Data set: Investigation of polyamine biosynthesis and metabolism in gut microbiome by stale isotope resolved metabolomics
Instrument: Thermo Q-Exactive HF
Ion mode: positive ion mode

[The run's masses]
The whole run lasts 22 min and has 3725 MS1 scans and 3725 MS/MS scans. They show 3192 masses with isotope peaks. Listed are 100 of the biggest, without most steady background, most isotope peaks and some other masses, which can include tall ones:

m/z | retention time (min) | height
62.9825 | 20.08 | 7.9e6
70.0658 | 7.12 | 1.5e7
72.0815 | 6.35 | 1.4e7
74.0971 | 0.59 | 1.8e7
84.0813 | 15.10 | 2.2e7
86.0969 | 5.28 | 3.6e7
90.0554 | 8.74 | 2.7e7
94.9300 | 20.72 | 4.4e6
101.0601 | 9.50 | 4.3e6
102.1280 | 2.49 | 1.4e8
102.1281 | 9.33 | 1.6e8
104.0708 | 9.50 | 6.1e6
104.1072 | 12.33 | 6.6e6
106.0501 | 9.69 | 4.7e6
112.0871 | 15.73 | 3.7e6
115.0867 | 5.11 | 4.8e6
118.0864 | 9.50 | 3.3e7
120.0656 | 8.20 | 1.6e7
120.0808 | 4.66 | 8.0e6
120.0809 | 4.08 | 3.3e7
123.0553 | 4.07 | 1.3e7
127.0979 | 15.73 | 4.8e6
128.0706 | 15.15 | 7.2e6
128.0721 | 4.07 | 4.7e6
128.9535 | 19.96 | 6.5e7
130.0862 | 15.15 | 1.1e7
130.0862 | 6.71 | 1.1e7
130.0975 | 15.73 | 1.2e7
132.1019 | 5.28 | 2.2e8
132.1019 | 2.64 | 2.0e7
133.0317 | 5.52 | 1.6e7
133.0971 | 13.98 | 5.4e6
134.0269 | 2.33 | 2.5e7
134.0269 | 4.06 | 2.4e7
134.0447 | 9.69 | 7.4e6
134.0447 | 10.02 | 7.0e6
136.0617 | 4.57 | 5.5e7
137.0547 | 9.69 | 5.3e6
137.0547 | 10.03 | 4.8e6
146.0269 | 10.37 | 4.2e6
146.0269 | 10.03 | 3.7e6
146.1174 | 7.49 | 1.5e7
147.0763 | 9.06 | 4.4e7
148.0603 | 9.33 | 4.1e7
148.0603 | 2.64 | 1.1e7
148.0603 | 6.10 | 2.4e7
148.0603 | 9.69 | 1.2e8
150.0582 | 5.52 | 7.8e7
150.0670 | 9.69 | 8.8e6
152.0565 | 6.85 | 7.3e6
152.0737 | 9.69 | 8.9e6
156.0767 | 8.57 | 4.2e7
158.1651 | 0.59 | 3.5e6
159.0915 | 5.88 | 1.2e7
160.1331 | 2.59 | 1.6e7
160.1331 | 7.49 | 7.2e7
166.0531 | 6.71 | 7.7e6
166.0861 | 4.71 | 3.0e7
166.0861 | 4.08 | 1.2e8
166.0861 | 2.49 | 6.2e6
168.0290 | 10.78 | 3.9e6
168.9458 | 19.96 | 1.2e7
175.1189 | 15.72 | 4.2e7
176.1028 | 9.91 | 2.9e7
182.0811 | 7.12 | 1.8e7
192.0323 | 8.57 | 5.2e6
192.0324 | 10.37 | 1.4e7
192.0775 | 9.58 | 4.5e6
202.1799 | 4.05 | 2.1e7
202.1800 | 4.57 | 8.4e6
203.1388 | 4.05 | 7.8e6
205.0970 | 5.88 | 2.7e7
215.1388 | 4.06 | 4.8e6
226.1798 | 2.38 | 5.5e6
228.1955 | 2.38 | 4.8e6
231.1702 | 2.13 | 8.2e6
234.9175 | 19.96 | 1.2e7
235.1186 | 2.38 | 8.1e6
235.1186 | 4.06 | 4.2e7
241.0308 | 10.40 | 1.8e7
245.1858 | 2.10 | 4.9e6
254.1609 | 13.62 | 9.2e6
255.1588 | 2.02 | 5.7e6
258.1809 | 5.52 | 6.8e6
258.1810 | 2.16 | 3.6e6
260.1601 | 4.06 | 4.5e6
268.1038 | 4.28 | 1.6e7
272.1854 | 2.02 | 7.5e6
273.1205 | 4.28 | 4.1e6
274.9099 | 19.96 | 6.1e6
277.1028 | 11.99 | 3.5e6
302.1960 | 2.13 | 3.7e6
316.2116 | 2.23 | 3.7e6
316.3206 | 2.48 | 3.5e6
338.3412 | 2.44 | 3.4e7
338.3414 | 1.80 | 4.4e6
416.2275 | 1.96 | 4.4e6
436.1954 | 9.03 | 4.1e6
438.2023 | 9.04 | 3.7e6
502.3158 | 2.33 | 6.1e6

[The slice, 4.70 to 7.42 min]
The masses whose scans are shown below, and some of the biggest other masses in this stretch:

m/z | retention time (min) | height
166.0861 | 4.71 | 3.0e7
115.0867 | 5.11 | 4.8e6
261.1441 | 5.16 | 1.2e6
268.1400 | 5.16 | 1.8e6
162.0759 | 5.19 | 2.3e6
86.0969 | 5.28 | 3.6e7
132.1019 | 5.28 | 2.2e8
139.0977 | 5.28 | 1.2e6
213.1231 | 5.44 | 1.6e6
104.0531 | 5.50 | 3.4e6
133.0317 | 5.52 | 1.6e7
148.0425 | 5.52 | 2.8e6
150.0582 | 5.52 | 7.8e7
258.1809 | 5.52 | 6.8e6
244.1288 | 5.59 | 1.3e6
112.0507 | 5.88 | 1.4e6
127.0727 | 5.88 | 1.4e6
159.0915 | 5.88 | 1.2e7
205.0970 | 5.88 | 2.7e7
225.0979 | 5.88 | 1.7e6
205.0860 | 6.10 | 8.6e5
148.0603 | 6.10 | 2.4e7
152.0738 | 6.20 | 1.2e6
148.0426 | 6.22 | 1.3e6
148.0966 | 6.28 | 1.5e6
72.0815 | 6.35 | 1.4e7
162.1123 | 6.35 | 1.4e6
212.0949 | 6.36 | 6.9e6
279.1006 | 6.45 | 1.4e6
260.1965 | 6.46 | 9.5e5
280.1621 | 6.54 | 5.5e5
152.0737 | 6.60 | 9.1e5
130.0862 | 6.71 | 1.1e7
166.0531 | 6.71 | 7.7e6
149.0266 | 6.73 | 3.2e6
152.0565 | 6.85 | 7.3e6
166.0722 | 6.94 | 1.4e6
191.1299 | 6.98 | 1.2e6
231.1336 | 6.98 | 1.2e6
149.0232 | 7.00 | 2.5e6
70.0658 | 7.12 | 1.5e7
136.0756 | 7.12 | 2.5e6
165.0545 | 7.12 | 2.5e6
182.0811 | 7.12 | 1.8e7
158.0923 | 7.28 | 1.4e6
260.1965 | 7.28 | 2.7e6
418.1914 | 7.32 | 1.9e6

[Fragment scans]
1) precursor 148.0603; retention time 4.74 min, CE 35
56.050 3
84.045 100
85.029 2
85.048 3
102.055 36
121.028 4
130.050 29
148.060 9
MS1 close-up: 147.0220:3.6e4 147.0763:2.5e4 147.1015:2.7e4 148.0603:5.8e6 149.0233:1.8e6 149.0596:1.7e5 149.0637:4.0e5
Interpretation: Putatively glutamic acid (C5H9NO4, [M+H]+): NC(CCC(=O)O)C(=O)O.
Peaks:
m/z 56.050 C3H6N+ (loss of C2H4O4)
m/z 84.045 C4H6NO+ (loss of CH2O2 + H2O)
m/z 85.029 C4H5O2+ (loss of CH5NO2)
m/z 102.055 C4H8NO2+ (loss of CH2O2)
m/z 130.050 C5H8NO3+ (loss of H2O)
m/z 148.060 precursor

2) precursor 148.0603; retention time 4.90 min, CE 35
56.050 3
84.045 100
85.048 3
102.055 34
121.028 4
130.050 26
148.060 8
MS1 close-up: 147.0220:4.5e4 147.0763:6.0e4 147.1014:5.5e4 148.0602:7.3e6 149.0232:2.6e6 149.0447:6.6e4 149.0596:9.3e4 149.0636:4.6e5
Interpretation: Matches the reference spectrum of glutamic acid. Formula C5H9NO4, ion [M+H]+, structure NC(CCC(=O)O)C(=O)O.
Peaks:
m/z 56.050 C3H6N+ (loss of C2H4O4)
m/z 84.045 C4H6NO+ (loss of CH2O2 + H2O)
m/z 102.055 C4H8NO2+ (loss of CH2O2)
m/z 130.050 C5H8NO3+ (loss of H2O)
m/z 148.060 precursor

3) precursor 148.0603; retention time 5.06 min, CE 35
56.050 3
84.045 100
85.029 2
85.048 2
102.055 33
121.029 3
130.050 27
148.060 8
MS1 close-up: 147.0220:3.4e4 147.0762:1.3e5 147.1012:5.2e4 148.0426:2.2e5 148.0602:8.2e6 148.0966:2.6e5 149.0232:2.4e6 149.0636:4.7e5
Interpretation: [M+H]+ of glutamic acid (C5H9NO4); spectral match. NC(CCC(=O)O)C(=O)O. (Carboxylic acids and derivatives).
Peaks:
m/z 56.050 C3H6N+ (loss of C2H4O4)
m/z 84.045 C4H6NO+ (loss of CH2O2 + H2O)
m/z 85.029 C4H5O2+ (loss of CH5NO2)
m/z 102.055 C4H8NO2+ (loss of CH2O2)
m/z 130.050 C5H8NO3+ (loss of H2O)
m/z 148.060 precursor

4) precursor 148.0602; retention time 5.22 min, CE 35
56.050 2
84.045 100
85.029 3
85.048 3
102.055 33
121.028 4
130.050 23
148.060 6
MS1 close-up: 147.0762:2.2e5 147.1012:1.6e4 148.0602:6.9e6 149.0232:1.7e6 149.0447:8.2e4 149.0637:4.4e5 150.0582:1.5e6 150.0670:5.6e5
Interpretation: Neutral formula C5H9NO4 ([M+H]+); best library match glutamic acid, SMILES O=C(O)C(N)CCC(=O)O.
Peaks:
m/z 56.050 C3H6N+ (loss of C2H4O4)
m/z 84.045 C4H6NO+ (loss of CH2O2 + H2O)
m/z 85.029 C4H5O2+ (loss of CH5NO2)
m/z 102.055 C4H8NO2+ (loss of CH2O2)
m/z 130.050 C5H8NO3+ (loss of H2O)
m/z 148.060 precursor

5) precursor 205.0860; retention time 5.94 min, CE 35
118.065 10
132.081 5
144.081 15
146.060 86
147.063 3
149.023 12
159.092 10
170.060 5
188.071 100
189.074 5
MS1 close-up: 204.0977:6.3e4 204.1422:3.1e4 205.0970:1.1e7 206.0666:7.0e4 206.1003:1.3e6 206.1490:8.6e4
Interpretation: Not annotated. The spectrum may be mixed.

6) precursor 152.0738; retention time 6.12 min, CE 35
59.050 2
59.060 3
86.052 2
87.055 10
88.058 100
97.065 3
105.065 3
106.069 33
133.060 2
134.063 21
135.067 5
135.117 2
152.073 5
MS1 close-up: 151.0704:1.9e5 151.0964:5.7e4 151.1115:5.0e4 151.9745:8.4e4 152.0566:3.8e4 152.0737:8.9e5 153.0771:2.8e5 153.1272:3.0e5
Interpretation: Neutral losses: H2O to 134.063, CH2O2 to 106.069, CH2O2 + H2O to 88.058.

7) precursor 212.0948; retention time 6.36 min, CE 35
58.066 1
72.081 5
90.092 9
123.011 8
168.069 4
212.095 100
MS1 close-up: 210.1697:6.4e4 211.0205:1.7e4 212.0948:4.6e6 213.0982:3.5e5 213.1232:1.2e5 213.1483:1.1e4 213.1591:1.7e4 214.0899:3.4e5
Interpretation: Ion formula C7H18NO4S+; adduct and structure open. Likely class: Organic sulfonic acids and derivatives.
Peaks:
m/z 58.066 C3H8N+
m/z 72.081 C4H10N+
m/z 90.092 C4H12NO+
m/z 123.011 C3H7O3S+ (loss of C4H11NO)
m/z 168.069 C5H14NO3S+ (loss of C2H4O)
m/z 212.095 precursor

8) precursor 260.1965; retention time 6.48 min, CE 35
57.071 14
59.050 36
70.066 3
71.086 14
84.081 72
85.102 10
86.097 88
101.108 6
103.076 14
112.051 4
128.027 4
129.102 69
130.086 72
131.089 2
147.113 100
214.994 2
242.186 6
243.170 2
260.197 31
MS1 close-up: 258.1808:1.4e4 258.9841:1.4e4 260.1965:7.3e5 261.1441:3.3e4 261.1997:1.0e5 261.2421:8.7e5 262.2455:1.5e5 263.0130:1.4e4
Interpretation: Ion C12H26N3O3+, likely [M+H]+ of C12H25N3O3; structure open. Likely class: Carboxylic acids and derivatives.
Peaks:
m/z 57.071 C4H9+
m/z 59.050 C3H7O+
m/z 71.086 C5H11+
m/z 84.081 C5H10N+
m/z 85.102 C6H13+
m/z 86.097 C5H12N+
m/z 101.108 C5H13N2+
m/z 103.076 C5H11O2+
m/z 129.102 C6H13N2O+
m/z 130.086 C6H12NO2+
m/z 147.113 C6H15N2O2+
m/z 260.197 precursor
Candidates for C12H25N3O3 [M+H]+, with the chance of each:
isoleucyl-lysine, CCC(C)C(N)C(=O)NC(CCCCN)C(=O)O: 20%
leucyllysine, CC(C)CC(N)C(=O)NC(CCCCN)C(=O)O: 12%
something else: 68%

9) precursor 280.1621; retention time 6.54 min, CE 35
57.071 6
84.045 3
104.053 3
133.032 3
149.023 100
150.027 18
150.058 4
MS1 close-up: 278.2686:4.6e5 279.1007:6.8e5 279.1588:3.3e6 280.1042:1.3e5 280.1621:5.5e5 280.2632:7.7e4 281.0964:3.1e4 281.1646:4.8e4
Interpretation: [M+H]+ of C16H22O4; probably Dibutyl phthalate, CCCCOC(=O)c1ccccc1C(=O)OCCCC or a near isomer. Likely class: Benzene and substituted derivatives. The selected precursor is its M+1 isotope peak.

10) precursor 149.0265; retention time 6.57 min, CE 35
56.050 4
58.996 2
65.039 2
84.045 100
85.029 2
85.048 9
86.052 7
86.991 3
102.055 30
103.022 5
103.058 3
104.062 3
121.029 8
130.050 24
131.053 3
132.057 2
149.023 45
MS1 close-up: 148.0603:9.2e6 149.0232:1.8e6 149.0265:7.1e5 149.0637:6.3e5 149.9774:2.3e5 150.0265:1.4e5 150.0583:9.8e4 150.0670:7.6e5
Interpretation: Ion formula C5H9O3S+; adduct and structure open. Another ion of the same compound would help confirm this. Some main peaks are unassigned, so the spectrum may be mixed. The spectrum may be mixed.

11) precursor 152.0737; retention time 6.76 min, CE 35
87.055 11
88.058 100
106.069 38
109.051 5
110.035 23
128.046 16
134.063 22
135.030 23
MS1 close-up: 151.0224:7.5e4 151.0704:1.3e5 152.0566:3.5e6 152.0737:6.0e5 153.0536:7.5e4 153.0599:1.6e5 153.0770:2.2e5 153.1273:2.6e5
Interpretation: Neutral losses: CH2O2 to 106.069, CH2O2 + H2O to 88.058. The spectrum may be mixed.

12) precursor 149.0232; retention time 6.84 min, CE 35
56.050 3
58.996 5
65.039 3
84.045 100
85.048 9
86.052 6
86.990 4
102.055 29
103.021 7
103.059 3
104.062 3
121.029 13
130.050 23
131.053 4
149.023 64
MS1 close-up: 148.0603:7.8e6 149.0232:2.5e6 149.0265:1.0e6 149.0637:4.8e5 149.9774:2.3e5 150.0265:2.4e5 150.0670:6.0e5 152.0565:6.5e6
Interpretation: Best ion formula, uncertain: C8H5O3+. Possibly formed in the source. Some main peaks are unassigned, so the spectrum may be mixed.

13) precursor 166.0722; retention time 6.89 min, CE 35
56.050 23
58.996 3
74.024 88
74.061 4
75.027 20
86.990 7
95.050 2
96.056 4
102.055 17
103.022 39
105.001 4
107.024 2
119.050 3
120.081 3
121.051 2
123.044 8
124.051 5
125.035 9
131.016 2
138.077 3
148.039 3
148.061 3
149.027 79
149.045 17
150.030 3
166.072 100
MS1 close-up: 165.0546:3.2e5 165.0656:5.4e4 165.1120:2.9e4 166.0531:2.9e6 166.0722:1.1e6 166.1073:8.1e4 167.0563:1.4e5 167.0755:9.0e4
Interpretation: Best ion formula, uncertain: C6H8N5O+. The call may need more than this one scan. Some main peaks are unassigned, so the spectrum may be mixed. The spectrum may be mixed.

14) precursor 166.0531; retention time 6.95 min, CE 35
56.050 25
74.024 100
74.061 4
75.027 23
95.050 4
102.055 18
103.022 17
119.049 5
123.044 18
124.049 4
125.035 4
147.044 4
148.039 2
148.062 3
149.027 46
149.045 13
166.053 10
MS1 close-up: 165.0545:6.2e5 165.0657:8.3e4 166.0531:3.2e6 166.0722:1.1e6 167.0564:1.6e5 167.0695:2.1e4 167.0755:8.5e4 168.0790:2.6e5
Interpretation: Likely Methionine sulfoxide, C[S+]([O-])CCC(N)C(=O)O (C5H11NO3S, [M+H]+). Likely class: Carboxylic acids and derivatives.
Peaks:
m/z 56.050 C3H6N+
m/z 74.024 C2H4NO2+ (loss of C3H8OS)
m/z 74.061 C3H8NO+ (loss of C2H4O2S)
m/z 102.055 C4H8NO2+ (piece *CCC(N)C(=O)O)
m/z 103.022 C4H7OS+ (loss of CH5NO2)
m/z 149.027 C5H9O3S+ (loss of NH3)
m/z 166.053 precursor
Candidates for C5H11NO3S [M+H]+, with the chance of each:
Methionine sulfoxide, C[S+]([O-])CCC(N)C(=O)O: 83%
something else: 17%

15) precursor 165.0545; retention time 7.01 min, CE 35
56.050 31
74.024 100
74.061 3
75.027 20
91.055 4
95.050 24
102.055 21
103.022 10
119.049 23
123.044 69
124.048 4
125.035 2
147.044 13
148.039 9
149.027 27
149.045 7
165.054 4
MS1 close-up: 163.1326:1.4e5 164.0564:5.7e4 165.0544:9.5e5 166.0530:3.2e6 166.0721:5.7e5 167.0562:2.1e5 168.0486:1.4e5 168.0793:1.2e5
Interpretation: Ion formula C9H9O3+; adduct and structure open. Some main peaks are unassigned, so the spectrum may be mixed.

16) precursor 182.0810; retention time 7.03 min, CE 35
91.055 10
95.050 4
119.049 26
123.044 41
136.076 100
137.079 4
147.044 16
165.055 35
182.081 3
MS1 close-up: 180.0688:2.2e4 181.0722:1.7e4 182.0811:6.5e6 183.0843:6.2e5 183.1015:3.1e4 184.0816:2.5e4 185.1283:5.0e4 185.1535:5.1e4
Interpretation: Ion formula C9H12NO3+; adduct and structure open. Likely class: Carboxylic acids and derivatives.
Peaks:
m/z 91.055 C7H7+ (loss of C2H5NO3)
m/z 95.050 C6H7O+ (loss of C3H5NO2)
m/z 119.049 C8H7O+ (loss of CH5NO2)
m/z 123.044 C7H7O2+ (loss of C2H5NO)
m/z 136.076 C8H10NO+ (loss of CH2O2)
m/z 147.044 C9H7O2+ (loss of H2O + NH3)
m/z 165.055 C9H9O3+ (loss of NH3)
m/z 182.081 precursor

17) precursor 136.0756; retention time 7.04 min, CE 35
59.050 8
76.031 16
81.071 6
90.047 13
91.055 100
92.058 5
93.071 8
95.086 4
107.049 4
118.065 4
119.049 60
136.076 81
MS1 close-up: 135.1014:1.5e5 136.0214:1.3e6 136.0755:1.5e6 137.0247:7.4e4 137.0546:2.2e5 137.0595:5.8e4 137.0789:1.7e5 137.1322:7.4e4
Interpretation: Appears at about the same time as scan 16, whose fragments include this mass, so it may be a piece broken off in the ion source. Going by this scan only: Ion formula C8H10NO+; adduct and structure open. Possibly formed in the source.
Peaks:
m/z 59.050 C3H7O+ (loss of C5H3N)
m/z 76.031 C6H4+•
m/z 81.071 C6H9+ (loss of C2HNO)
m/z 90.047 C7H6+•
m/z 91.055 C7H7+ (loss of CH3NO)
m/z 93.071 C7H9+ (loss of HNCO)
m/z 119.049 C8H7O+ (loss of NH3)
m/z 136.076 precursor

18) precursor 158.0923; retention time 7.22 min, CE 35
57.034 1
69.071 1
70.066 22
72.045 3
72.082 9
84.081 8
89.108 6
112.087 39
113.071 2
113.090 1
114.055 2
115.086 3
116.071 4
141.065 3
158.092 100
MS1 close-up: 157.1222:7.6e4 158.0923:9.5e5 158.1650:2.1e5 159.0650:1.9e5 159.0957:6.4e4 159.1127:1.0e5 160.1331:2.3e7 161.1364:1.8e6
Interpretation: Ion C6H12N3O2+, likely [M+H]+ of C6H11N3O2; structure open. Likely class: Carboxylic acids and derivatives.
Peaks:
m/z 70.066 C4H8N+ (loss of C2H4N2O2)
m/z 72.045 C3H6NO+ (loss of C3H6N2O)
m/z 72.082 C4H10N+ (loss of C2H2N2O2)
m/z 84.081 C5H10N+ (loss of CH2N2O2)
m/z 112.087 C5H10N3+ (loss of CH2O2)
m/z 113.071 C5H9N2O+ (loss of CH3NO)
m/z 114.055 C5H8NO2+ (loss of CH4N2)
m/z 115.086 C5H11N2O+ (loss of HNCO)
m/z 116.071 C5H10NO2+ (loss of CH2N2)
m/z 141.065 C6H9N2O2+ (loss of NH3)
m/z 158.092 precursor
Candidates for C6H11N3O2 [M+H]+, with the chance of each:
2-amino-5-(cyanoamino)pentanoic acid, N#CNCCCC(N)C(=O)O: 30%
NC1=NCCCC(C(=O)O)N1: 23%
2-amino-2-(propyliminomethylimino)acetic acid, CCCN=CN=C(N)C(=O)O: 4%
something else: 43%

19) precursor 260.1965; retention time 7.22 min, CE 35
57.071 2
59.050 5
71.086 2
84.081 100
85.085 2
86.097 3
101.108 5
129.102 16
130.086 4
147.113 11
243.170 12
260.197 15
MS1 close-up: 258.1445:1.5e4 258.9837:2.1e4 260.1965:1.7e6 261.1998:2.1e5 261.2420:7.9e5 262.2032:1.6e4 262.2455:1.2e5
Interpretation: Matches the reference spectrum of H-Lys-Leu-OH. Formula C12H25N3O3, ion [M+H]+, structure CC(C)CC(NC(=O)C(N)CCCCN)C(=O)O. Regioisomers cannot be ruled out by MS2. Compound class: Carboxylic acids and derivatives.
Peaks:
m/z 84.081 C5H10N+
m/z 86.097 C5H12N+
m/z 101.108 C5H13N2+
m/z 129.102 C6H13N2O+
m/z 130.086 C6H12NO2+
m/z 147.113 C6H15N2O2+
m/z 260.197 precursor

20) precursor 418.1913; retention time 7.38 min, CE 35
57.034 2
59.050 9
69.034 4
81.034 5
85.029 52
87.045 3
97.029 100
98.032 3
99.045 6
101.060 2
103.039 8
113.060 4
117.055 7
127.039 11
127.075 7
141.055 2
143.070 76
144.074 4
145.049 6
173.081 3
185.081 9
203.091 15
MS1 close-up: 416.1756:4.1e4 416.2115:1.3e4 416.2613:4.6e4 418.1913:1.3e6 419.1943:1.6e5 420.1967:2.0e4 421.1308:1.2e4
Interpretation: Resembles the [M+NH4]+ spectrum of Palatinose (OCC1OC(OCC2OC(O)(CO)C(O)C2O)C(O)C(O)C1O, m/z 360.1500); the precursor differs by +C3H6O. (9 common, 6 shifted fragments) That gives C15H28O12 ([M+NH4]+). The scaffold is a hypothesis.
Peaks:
m/z 57.034 C3H5O+
m/z 69.034 C4H5O+
m/z 81.034 C5H5O+
m/z 85.029 C4H5O2+
m/z 87.045 C4H7O2+
m/z 97.029 C5H5O2+
m/z 99.045 C5H7O2+
m/z 103.039 C4H7O3+
m/z 113.060 C6H9O2+
m/z 127.039 C6H7O3+
m/z 127.075 C7H11O2+
m/z 143.070 C7H11O3+
m/z 145.049 C6H9O4+
m/z 173.081 C8H13O4+
m/z 185.081 C9H13O4+
m/z 203.091 C9H15O5+

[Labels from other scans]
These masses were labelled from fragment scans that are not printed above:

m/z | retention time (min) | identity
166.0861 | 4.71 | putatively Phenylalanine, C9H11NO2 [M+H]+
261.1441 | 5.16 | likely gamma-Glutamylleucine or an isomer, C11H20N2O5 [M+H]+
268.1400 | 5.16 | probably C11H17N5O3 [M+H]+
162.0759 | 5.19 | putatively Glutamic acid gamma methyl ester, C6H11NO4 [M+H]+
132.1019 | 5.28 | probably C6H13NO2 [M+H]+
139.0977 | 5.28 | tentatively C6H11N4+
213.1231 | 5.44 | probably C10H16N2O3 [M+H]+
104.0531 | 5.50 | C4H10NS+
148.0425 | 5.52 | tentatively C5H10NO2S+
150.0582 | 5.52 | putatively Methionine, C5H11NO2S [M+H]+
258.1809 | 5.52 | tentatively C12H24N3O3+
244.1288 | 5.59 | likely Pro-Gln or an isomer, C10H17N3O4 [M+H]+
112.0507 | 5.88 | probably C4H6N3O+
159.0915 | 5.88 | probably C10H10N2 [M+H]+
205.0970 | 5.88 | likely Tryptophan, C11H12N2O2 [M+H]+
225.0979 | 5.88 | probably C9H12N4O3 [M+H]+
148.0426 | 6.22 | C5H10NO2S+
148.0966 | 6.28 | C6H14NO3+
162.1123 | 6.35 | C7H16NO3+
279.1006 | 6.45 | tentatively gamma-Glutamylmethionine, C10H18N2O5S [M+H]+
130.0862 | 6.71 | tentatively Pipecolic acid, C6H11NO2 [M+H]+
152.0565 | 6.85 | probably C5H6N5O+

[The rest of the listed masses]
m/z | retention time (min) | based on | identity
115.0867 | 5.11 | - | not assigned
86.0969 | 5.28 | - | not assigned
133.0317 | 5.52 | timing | probably [M+H-NH3]+ of the molecule that gives 150.0582 (putatively Methionine)
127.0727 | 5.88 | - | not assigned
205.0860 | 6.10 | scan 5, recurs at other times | not assigned (perhaps background, or a peak's tail)
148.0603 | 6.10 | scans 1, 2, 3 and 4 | putatively glutamic acid, C5H9NO4 [M+H]+
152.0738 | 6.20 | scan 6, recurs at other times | not assigned (perhaps background, or a peak's tail)
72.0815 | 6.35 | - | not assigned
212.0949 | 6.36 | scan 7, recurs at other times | C7H18NO4S+ (perhaps background, or a peak's tail)
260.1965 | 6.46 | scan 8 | probably C12H25N3O3 [M+H]+
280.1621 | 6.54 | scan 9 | perhaps an isotope peak of C16H23O4+
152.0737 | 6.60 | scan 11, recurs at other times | not assigned (perhaps background, or a peak's tail)
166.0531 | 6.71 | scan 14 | likely Methionine sulfoxide, C5H11NO3S [M+H]+
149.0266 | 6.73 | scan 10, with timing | probably [M+H-NH3]+ of the molecule that gives 166.0531 (likely Methionine sulfoxide)
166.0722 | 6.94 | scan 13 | tentatively C6H8N5O+ (the spectrum may be mixed)
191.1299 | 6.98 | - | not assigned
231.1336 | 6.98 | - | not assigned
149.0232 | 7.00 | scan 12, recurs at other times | tentatively C8H5O3+ (the spectrum may be mixed) (perhaps background, or a peak's tail)
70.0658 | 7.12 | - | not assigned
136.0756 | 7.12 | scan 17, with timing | C8H10NO+, probably an in-source fragment of the molecule that gives 182.0811 (C9H12NO3+)
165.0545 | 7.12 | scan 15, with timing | C9H9O3+, probably an in-source fragment of the molecule that gives 182.0811 (C9H12NO3+)
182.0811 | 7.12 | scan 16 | C9H12NO3+
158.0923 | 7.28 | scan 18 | probably C6H11N3O2 [M+H]+
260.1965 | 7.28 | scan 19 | putatively H-Lys-Leu-OH or an isomer, C12H25N3O3 [M+H]+
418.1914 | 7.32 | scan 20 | probably C15H28O12 [M+NH4]+

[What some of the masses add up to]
- At 5.52 min, 2 masses probably come from one molecule, putatively Methionine (C5H11NO2S): 150.0582 [M+H]+ and 133.0317 [M+H-NH3]+.
- At 6.71 min, 2 masses probably come from one molecule, likely Methionine sulfoxide (C5H11NO3S): 166.0531 [M+H]+ and 149.0266 [M+H-NH3]+.